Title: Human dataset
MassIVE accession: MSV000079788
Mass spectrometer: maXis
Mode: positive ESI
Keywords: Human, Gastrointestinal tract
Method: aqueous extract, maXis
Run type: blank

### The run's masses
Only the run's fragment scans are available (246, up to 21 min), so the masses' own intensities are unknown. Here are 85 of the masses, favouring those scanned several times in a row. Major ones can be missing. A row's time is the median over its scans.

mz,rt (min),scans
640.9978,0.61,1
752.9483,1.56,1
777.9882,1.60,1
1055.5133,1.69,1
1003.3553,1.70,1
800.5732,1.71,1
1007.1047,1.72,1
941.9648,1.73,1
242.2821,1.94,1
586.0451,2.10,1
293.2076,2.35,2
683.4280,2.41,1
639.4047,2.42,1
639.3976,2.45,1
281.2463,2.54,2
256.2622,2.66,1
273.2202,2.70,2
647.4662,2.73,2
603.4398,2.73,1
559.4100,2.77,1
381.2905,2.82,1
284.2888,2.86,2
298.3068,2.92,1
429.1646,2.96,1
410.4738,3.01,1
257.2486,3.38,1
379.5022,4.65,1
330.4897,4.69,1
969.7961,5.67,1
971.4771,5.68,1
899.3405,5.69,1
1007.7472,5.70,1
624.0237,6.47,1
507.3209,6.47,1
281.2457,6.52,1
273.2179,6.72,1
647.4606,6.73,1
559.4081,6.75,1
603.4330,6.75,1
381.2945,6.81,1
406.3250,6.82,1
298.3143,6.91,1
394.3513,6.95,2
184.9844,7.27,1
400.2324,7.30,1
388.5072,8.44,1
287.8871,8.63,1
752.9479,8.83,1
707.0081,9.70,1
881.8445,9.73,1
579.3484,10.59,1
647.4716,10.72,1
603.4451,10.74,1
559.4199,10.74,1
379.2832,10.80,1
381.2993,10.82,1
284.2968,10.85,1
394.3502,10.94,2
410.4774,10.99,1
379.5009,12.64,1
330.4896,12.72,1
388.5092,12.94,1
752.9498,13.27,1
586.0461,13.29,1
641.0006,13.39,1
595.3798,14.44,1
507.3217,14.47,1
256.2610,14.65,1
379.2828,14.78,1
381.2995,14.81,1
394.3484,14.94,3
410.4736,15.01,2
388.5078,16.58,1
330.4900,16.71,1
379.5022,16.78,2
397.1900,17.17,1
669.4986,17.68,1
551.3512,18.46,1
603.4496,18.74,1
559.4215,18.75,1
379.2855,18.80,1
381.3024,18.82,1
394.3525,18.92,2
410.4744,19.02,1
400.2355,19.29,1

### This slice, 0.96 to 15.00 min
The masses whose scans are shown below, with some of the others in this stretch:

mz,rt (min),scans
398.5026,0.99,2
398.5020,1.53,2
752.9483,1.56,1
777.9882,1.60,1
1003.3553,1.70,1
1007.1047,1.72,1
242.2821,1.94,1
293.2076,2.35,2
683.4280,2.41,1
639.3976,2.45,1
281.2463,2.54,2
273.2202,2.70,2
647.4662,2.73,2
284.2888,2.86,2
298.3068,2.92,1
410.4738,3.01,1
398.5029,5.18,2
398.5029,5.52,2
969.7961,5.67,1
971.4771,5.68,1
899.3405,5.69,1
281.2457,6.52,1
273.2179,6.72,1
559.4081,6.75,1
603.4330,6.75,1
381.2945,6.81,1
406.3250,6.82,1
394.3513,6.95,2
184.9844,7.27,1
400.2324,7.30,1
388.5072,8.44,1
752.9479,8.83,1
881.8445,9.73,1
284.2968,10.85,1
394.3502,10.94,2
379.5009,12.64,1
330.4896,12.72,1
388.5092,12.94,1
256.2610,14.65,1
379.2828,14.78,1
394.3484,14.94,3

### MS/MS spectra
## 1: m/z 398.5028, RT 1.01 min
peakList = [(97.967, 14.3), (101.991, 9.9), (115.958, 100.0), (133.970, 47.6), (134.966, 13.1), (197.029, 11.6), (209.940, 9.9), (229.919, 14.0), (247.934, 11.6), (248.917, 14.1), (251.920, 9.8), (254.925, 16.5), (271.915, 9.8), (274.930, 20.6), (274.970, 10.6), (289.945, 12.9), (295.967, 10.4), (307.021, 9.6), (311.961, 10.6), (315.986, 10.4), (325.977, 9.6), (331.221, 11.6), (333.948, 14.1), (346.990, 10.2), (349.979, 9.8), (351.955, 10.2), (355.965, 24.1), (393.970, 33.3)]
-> Likely inorganic or metal-containing ion. This scan alone may not settle the call. Estimated probability 0.76.

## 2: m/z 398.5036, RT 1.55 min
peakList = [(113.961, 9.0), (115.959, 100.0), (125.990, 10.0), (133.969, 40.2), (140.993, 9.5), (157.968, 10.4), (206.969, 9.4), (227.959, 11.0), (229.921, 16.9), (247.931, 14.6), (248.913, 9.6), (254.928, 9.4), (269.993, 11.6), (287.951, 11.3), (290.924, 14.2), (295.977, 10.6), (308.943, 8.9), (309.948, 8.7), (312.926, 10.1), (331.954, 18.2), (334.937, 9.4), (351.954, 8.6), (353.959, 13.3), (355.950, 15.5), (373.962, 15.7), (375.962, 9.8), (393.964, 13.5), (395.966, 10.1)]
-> Likely inorganic or metal-containing ion. This scan alone may not settle the call. Estimated probability 0.78.

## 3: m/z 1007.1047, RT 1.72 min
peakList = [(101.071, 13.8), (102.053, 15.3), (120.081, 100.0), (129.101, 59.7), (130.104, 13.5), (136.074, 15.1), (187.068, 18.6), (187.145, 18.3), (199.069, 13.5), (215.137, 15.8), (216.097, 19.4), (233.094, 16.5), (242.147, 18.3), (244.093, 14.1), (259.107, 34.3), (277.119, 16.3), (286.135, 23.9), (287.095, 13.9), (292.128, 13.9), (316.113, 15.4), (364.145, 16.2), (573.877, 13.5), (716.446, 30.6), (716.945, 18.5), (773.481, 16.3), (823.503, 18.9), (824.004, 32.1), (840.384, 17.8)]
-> Unknown.

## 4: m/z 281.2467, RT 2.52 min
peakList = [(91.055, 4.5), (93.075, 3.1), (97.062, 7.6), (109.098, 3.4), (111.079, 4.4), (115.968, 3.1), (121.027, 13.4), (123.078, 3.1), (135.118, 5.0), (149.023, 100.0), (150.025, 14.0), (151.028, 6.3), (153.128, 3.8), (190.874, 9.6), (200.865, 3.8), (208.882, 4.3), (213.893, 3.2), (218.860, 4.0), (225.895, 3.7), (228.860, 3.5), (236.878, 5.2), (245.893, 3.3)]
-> Ion formula probably C18H33O2+. Much of the strong signal is not assigned to this ion.

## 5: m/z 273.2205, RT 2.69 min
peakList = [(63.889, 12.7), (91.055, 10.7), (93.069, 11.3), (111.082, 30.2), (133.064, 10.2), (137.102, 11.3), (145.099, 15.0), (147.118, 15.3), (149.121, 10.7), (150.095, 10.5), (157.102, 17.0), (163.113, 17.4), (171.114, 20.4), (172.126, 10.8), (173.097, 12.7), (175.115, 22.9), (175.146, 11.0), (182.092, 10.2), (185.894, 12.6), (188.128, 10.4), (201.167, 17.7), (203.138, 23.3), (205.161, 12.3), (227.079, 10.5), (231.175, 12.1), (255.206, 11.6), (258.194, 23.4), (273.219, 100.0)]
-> Ion formula probably C19H29O+.

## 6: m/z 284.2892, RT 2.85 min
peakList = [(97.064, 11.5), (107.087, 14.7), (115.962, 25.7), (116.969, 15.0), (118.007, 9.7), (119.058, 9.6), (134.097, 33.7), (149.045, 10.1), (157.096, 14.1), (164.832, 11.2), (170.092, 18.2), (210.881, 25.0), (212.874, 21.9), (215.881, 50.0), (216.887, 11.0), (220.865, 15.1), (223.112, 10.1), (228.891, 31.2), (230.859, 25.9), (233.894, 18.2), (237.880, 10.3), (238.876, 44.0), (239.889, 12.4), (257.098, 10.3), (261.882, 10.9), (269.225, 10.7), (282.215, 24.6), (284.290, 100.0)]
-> No annotation.

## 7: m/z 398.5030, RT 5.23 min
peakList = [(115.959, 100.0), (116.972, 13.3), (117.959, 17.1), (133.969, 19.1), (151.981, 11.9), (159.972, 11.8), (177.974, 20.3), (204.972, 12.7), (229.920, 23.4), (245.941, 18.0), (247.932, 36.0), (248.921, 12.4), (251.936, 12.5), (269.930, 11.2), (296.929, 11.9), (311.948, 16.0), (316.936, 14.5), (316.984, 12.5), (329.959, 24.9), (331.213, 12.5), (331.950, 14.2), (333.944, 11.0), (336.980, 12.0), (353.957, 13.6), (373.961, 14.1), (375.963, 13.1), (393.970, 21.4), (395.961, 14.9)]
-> Likely inorganic or metal-containing ion. This scan alone may not settle the call. Estimated probability 0.78.

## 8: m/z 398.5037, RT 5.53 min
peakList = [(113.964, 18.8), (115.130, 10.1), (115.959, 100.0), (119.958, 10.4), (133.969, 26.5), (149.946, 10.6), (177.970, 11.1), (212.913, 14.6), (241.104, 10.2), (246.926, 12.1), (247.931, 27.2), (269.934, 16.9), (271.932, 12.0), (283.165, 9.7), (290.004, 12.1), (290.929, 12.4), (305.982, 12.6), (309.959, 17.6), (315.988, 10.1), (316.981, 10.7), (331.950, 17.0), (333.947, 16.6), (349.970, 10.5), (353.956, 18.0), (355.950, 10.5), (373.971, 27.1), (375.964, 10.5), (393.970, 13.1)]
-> Likely inorganic or metal-containing ion. This scan alone may not settle the call. Estimated probability 0.76.

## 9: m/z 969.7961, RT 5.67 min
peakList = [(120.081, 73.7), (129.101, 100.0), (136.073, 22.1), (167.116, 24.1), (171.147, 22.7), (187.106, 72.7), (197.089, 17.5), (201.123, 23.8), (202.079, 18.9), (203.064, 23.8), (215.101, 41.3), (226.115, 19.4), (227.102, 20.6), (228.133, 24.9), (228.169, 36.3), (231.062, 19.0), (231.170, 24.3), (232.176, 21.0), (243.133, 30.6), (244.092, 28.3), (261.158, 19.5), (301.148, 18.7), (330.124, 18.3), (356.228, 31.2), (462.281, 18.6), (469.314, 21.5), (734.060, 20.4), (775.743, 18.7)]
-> Unassigned.

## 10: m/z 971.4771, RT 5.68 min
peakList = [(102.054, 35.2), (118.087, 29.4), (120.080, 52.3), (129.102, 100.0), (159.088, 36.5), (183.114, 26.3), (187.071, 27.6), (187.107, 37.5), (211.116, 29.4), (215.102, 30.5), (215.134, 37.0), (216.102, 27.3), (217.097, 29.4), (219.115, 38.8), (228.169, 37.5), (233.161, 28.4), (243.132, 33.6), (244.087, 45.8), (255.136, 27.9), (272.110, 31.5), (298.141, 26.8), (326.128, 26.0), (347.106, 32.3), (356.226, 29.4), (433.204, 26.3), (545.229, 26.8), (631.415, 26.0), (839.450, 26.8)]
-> No annotation.

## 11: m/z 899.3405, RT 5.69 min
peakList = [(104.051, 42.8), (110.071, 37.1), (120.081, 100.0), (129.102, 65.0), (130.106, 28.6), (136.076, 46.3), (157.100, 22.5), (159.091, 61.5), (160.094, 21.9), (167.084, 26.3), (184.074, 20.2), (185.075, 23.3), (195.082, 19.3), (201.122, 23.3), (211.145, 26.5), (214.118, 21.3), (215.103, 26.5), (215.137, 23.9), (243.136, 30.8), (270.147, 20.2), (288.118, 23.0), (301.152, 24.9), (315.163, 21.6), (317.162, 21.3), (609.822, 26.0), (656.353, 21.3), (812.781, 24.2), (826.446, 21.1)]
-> Not annotated.

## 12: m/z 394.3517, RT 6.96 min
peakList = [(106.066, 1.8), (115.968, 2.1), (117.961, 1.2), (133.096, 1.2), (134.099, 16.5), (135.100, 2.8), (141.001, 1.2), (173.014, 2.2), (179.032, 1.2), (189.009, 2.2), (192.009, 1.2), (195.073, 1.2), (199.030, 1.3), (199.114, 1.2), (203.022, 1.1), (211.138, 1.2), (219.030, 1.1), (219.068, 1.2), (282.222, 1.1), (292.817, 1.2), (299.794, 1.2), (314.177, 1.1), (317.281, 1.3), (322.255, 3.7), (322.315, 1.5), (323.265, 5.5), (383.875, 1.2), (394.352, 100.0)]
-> Ion formula probably C21H48NO5+. This spectrum alone may not be enough to confirm it.

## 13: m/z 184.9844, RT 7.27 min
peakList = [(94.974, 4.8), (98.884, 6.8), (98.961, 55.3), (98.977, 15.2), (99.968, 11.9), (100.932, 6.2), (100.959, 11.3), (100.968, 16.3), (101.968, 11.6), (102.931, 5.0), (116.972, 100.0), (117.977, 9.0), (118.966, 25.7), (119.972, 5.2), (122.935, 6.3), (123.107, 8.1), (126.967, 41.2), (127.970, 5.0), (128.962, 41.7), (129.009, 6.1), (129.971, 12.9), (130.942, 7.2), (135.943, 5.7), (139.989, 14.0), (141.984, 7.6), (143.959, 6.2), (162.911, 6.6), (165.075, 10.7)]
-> Likely inorganic or metal-containing ion. Estimated probability 0.80.

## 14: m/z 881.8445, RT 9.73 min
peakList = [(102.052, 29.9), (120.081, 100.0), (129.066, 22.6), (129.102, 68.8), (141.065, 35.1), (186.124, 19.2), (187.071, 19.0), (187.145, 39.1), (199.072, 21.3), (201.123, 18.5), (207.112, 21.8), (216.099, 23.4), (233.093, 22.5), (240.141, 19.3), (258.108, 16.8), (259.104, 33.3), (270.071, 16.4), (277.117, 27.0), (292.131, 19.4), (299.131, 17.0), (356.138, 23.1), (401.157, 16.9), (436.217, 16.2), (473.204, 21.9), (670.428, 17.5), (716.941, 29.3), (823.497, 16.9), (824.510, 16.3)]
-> Unknown.

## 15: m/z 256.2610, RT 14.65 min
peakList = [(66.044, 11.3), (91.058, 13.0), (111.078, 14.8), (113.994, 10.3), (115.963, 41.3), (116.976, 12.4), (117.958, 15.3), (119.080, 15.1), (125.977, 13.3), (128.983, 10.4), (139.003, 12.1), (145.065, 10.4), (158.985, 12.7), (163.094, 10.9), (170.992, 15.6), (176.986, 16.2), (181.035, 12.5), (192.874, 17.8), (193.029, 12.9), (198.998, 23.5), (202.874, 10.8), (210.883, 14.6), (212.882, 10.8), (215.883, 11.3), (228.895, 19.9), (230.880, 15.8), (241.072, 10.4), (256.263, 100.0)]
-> No annotation.

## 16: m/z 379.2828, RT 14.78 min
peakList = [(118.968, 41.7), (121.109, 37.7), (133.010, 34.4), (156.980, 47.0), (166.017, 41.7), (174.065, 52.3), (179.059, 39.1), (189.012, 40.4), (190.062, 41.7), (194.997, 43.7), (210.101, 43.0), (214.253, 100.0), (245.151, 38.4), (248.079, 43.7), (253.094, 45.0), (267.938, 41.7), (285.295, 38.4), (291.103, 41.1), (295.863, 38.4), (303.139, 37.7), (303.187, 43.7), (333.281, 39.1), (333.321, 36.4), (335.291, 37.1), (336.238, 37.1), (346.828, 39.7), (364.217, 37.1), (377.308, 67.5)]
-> Ion formula probably C23H39O4+. Much of the strong signal is not assigned to this ion.

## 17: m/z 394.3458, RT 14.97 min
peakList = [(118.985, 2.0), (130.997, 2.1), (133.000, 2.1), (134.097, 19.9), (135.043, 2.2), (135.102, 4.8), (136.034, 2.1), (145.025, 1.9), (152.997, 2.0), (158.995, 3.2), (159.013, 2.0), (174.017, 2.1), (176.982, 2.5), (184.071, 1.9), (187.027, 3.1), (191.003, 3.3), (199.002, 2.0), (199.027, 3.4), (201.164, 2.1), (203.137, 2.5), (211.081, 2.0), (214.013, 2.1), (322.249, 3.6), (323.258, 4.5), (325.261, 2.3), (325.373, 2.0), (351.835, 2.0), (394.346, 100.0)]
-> [M+H]+ of C28H43N; a weak lead is DODPA, CC(C)(C)CC(C)(C)c1ccc(Nc2ccc(C(C)(C)CC(C)(C)C)cc2)cc1 or something close to it.

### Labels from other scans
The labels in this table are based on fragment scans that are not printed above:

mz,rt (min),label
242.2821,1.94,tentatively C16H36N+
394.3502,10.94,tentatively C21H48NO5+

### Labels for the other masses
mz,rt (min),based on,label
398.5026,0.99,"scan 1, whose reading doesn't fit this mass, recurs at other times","unknown (perhaps background, or a peak's tail)"
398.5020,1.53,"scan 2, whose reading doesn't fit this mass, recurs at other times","unknown (perhaps background, or a peak's tail)"
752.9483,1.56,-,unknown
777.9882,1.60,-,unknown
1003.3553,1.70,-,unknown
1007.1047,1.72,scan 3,unknown
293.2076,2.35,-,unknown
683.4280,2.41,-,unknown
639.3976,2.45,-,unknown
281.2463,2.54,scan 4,tentatively C18H33O2+ (the spectrum may be mixed)
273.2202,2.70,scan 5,tentatively C19H29O+
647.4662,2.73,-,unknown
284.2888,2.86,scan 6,unknown
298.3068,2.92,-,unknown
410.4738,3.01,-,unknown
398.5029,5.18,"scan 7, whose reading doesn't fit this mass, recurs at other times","unknown (perhaps background, or a peak's tail)"
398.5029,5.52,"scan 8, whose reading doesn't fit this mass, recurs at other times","unknown (perhaps background, or a peak's tail)"
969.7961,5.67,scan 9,unknown
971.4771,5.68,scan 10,unknown
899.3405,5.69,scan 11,unknown
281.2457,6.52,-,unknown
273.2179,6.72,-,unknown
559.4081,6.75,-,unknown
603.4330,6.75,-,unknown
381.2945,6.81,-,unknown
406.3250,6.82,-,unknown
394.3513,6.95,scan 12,tentatively C21H48NO5+
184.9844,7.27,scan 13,probably an inorganic or metal-containing ion
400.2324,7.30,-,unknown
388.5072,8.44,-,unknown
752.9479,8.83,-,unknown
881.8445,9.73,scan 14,unknown
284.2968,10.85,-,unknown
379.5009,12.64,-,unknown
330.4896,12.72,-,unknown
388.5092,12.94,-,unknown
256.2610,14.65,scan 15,unknown
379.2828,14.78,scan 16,tentatively C23H39O4+ (the spectrum may be mixed)
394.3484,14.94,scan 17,"tentatively DODPA or an isomer, C28H43N [M+H]+, usually a lab contaminant"